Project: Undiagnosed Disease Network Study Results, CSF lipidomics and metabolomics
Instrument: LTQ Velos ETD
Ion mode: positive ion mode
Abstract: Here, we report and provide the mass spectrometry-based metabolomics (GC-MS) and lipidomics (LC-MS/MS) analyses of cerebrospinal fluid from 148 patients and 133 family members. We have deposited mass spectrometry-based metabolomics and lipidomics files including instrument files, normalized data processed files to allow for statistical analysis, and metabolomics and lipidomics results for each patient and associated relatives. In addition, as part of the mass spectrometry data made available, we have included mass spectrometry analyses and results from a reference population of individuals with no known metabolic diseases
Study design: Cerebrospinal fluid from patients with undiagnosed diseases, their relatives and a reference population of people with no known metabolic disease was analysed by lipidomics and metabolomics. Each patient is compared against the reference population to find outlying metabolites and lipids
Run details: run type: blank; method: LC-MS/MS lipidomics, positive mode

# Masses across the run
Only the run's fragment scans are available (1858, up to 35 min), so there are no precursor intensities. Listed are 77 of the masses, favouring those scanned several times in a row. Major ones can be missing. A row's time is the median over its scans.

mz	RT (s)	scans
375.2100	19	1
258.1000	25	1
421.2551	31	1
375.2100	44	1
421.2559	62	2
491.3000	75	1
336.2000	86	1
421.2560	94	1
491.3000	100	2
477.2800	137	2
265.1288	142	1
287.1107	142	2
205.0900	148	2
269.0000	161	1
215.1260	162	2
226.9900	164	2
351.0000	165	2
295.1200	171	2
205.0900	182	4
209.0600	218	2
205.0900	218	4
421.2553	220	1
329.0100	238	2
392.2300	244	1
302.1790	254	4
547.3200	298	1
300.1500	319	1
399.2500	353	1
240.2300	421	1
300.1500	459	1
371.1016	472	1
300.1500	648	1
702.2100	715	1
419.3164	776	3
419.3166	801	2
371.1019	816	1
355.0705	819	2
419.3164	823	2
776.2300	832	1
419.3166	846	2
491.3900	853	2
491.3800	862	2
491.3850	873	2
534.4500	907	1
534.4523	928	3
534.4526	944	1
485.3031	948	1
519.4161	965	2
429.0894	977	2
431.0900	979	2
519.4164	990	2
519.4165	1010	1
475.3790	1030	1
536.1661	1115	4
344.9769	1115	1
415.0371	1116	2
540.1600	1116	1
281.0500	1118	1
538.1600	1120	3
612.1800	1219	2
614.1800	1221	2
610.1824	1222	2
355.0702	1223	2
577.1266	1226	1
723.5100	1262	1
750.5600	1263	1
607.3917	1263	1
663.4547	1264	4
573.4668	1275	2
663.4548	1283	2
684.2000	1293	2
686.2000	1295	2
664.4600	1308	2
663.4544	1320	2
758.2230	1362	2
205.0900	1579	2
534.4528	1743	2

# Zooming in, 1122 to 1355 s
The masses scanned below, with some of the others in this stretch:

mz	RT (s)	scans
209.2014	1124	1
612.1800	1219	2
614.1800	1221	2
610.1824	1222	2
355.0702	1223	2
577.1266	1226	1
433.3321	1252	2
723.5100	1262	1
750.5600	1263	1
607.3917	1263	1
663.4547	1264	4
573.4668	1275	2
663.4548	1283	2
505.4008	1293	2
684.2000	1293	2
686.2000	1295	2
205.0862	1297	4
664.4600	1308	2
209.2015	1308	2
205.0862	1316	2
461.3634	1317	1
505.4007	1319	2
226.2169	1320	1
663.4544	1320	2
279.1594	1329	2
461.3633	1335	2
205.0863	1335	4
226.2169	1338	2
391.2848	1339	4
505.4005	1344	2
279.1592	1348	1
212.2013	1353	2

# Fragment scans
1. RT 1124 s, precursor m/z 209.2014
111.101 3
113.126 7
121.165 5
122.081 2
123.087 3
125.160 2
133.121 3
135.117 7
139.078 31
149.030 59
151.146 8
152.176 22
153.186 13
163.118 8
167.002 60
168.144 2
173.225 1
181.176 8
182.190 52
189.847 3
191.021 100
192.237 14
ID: Precursor loses HCN to 182.190. Fragments with one fitting formula: 135.117 C10H15+.

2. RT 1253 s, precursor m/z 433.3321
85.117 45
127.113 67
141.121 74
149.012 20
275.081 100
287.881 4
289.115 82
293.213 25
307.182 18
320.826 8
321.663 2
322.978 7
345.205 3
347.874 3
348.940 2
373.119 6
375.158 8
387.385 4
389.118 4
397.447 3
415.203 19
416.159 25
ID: Ion formula probably C27H45O4+. Some main peaks are unassigned, so the spectrum may be mixed.

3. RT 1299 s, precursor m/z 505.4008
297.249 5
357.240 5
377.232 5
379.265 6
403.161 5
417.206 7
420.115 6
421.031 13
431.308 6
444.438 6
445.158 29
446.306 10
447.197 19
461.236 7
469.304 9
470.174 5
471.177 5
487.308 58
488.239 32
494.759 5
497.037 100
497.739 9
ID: Ion formula probably C30H53N2O4+. This scan alone may not settle the call. Some main peaks are unassigned, so the spectrum may be mixed.

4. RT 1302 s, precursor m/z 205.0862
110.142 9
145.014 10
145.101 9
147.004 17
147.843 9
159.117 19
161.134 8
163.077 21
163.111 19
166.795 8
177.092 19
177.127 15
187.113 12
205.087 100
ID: Ion formula probably C12H13O3+. This scan alone may not settle the call.

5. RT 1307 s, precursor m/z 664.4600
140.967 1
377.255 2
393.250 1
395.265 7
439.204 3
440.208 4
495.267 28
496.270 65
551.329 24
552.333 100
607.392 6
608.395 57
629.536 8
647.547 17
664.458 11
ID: Tentatively Tris(2,4-di-tert-butylphenyl)phosphate, CC(C)(C)c1ccc(OP(=O)(Oc2ccc(C(C)(C)C)cc2C(C)(C)C)Oc2ccc(C(C)(C)C)cc2C(C)(C)C)c(C(C)(C)C)c1 (C42H63O4P, [M+H]+). What was isolated is the M+1 isotope of that ion. Estimated probability 0.54.

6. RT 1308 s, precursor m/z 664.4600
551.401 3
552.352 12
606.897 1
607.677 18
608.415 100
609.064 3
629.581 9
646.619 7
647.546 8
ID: Tentatively Tris(2,4-di-tert-butylphenyl)phosphate, CC(C)(C)c1ccc(OP(=O)(Oc2ccc(C(C)(C)C)cc2C(C)(C)C)Oc2ccc(C(C)(C)C)cc2C(C)(C)C)c(C(C)(C)C)c1 (C42H63O4P, [M+H]+). What was isolated is the M+1 isotope of that ion. Estimated probability 0.64.

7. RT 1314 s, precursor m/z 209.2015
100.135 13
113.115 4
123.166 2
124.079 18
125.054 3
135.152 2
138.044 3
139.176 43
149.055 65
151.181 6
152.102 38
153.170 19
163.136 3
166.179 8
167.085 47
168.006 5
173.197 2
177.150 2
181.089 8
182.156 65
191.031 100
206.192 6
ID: Ion formula C13H25N2+; adduct and structure open. This scan alone may not settle the call.

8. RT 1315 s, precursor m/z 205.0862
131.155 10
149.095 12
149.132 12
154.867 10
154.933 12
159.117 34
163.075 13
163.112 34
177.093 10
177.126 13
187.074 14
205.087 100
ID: Ion formula probably C12H13O3+. This scan alone may not settle the call.

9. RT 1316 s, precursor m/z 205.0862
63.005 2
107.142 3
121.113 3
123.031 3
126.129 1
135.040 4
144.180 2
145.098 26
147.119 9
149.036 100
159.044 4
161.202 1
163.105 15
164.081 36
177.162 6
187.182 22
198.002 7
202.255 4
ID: Ion formula probably C12H13O3+. This scan alone may not settle the call. Some main peaks are unassigned, so the spectrum may be mixed.

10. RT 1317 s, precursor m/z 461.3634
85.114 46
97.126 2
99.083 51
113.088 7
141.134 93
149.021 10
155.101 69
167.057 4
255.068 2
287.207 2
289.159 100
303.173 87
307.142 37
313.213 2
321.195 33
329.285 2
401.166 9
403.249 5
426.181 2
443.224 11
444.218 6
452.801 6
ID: Ion formula C29H49O4+; adduct and structure open. This scan alone may not settle the call. Some main peaks are unassigned, so the spectrum may be mixed.

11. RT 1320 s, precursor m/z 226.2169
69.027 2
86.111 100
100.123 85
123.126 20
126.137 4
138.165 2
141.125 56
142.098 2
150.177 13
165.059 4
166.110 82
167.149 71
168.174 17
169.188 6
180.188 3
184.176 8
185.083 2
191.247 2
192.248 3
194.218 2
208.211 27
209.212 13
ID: Ion formula probably C14H28NO+. Some main peaks are unassigned, so the spectrum may be mixed.

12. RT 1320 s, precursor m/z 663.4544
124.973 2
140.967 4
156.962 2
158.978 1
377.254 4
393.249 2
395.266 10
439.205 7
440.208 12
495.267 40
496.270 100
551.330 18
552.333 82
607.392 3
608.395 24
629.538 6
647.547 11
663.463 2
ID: Tentatively Tris(2,4-di-tert-butylphenyl)phosphate, CC(C)(C)c1ccc(OP(=O)(Oc2ccc(C(C)(C)C)cc2C(C)(C)C)Oc2ccc(C(C)(C)C)cc2C(C)(C)C)c(C(C)(C)C)c1 (C42H63O4P, [M+H]+). Estimated probability 0.70. Class: Organic phosphoric acids and derivatives.
Possible structures for C42H63O4P [M+H]+ (probability): Tris(2,4-di-tert-butylphenyl)phosphate, CC(C)(C)c1ccc(OP(=O)(Oc2ccc(C(C)(C)C)cc2C(C)(C)C)Oc2ccc(C(C)(C)C)cc2C(C)(C)C)c(C(C)(C)C)c1: 0.70; other: 0.30
Fragment ions: 551.330 C34H48O4P+; 495.267 C30H40O4P+; 439.205 C26H32O4P+

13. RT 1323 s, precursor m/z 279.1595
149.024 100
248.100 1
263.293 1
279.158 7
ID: C16H23O4+; most likely C16H22O4 as [M+H]+. No structure assigned. Estimated probability 0.84. Class: Benzene and substituted derivatives.
Possible structures for C16H22O4 [M+H]+ (probability): Dibutyl phthalate, CCCCOC(=O)c1ccccc1C(=O)OCCCC: 0.26; Diisobutyl phthalate, CC(C)COC(=O)c1ccccc1C(=O)OCC(C)C: 0.05; Octyl hydrogen phthalate, CCCCCCCCOC(=O)c1ccccc1C(=O)O: 0.05; other: 0.64
Fragment ions: 279.158 precursor; 149.024 C8H5O3+

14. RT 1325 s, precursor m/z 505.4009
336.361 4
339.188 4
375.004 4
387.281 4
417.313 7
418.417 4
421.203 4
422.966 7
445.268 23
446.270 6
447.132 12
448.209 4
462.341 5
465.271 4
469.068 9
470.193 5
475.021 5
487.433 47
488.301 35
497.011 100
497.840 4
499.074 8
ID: Ion formula probably C30H53N2O4+. This scan alone may not settle the call. Some main peaks are unassigned, so the spectrum may be mixed.

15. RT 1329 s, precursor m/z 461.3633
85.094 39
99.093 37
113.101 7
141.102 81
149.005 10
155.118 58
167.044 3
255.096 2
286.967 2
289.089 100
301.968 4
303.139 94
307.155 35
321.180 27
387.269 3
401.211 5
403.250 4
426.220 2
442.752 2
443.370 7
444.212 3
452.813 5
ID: Ion formula C29H49O4+; adduct and structure open. This scan alone may not settle the call. Some main peaks are unassigned, so the spectrum may be mixed.

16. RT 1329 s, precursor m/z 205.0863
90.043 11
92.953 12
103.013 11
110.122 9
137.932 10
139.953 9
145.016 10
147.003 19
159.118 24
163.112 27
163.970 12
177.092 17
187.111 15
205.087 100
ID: Ion formula probably C12H13O3+. This scan alone may not settle the call.

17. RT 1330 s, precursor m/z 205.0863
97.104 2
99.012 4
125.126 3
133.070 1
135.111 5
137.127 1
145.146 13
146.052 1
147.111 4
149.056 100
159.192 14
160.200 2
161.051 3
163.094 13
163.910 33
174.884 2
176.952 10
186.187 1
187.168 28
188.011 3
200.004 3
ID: Ion formula probably C12H13O3+. This scan alone may not settle the call. Some main peaks are unassigned, so the spectrum may be mixed.

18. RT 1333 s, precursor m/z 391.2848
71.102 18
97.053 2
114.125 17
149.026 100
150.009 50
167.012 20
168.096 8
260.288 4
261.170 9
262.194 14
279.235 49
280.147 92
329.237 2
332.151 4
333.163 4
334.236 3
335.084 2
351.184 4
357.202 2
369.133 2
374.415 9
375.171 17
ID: C24H39O4+; most likely C24H38O4 as [M+H]+. No structure assigned. Some main peaks are unassigned, so the spectrum may be mixed.

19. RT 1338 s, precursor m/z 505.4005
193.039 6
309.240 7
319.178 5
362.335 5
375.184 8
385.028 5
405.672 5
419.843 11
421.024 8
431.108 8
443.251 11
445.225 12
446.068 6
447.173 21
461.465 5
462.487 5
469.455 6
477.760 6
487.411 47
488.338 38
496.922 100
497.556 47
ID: Ion formula probably C30H53N2O4+. This scan alone may not settle the call. Some main peaks are unassigned, so the spectrum may be mixed.

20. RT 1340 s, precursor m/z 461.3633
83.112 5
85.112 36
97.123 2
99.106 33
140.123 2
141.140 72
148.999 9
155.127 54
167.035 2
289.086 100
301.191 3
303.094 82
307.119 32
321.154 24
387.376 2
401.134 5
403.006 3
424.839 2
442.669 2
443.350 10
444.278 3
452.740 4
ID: Ion formula C29H49O4+; adduct and structure open. This scan alone may not settle the call. Some main peaks are unassigned, so the spectrum may be mixed.

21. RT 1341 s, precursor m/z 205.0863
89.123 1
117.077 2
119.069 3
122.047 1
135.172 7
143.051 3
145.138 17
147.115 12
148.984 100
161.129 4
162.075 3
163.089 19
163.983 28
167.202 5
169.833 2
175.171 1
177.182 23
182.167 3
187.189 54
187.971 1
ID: Ion formula probably C12H13O3+. This scan alone may not settle the call. Some main peaks are unassigned, so the spectrum may be mixed.

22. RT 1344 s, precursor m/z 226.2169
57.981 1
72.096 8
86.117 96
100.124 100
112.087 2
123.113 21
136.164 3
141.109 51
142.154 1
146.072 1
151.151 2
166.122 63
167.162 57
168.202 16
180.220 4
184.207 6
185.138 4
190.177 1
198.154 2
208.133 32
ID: Ion formula probably C14H28NO+. This scan alone may not settle the call.

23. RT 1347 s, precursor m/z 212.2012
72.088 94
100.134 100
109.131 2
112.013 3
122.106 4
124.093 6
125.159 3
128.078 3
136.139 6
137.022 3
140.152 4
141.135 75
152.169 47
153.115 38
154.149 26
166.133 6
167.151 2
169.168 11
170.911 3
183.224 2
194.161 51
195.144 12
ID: Ion formula probably C13H26NO+. Some main peaks are unassigned, so the spectrum may be mixed.

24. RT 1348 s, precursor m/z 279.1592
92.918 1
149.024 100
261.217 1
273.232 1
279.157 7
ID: C16H23O4+; most likely C16H22O4 as [M+H]+. No structure assigned. Estimated probability 0.84. Class: Benzene and substituted derivatives.
Possible structures for C16H22O4 [M+H]+ (probability): Octyl hydrogen phthalate, CCCCCCCCOC(=O)c1ccccc1C(=O)O: 0.25; Diisobutyl phthalate, CC(C)COC(=O)c1ccccc1C(=O)OCC(C)C: 0.06; Dibutyl phthalate, CCCCOC(=O)c1ccccc1C(=O)OCCCC: 0.05; other: 0.64
Fragment ions: 279.157 precursor; 149.024 C8H5O3+

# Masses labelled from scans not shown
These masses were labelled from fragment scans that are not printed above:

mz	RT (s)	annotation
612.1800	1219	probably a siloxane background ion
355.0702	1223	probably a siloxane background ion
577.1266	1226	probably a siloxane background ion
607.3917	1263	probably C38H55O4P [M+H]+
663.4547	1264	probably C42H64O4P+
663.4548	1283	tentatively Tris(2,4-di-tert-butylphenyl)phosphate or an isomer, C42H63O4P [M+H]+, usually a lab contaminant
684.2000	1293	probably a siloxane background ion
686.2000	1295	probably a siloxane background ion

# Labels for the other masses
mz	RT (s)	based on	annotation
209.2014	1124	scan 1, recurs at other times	unknown (perhaps background, or a peak's tail)
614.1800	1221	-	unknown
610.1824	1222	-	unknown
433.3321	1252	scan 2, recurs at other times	tentatively C27H45O4+ (the spectrum may be mixed) (perhaps background, or a peak's tail)
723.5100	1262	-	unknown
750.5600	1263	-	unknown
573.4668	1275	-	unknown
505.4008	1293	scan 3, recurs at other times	tentatively C30H53N2O4+ (the spectrum may be mixed) (perhaps background, or a peak's tail)
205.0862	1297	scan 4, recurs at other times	tentatively C12H13O3+ (perhaps background, or a peak's tail)
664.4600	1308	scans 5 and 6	perhaps an isotope peak of C42H64O4P+
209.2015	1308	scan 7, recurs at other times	probably C13H25N2+ (perhaps background, or a peak's tail)
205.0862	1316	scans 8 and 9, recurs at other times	tentatively C12H13O3+ (perhaps background, or a peak's tail)
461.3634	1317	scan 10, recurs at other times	probably C29H49O4+ (the spectrum may be mixed) (perhaps background, or a peak's tail)
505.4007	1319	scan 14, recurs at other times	tentatively C30H53N2O4+ (the spectrum may be mixed) (perhaps background, or a peak's tail)
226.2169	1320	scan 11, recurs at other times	tentatively C14H28NO+ (the spectrum may be mixed) (perhaps background, or a peak's tail)
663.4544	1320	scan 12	tentatively Tris(2,4-di-tert-butylphenyl)phosphate, C42H63O4P [M+H]+, usually a lab contaminant
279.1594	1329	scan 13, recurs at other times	probably C16H22O4 [M+H]+ (perhaps background, or a peak's tail)
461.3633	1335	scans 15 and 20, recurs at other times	probably C29H49O4+ (the spectrum may be mixed) (perhaps background, or a peak's tail)
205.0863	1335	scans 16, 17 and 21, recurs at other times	tentatively C12H13O3+ (perhaps background, or a peak's tail)
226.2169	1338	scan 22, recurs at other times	tentatively C14H28NO+ (perhaps background, or a peak's tail)
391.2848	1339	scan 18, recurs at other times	probably C24H38O4 [M+H]+ (the spectrum may be mixed) (perhaps background, or a peak's tail)
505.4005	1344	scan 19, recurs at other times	tentatively C30H53N2O4+ (the spectrum may be mixed) (perhaps background, or a peak's tail)
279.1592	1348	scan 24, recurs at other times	probably C16H22O4 [M+H]+ (perhaps background, or a peak's tail)
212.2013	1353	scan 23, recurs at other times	tentatively C13H26NO+ (the spectrum may be mixed) (perhaps background, or a peak's tail)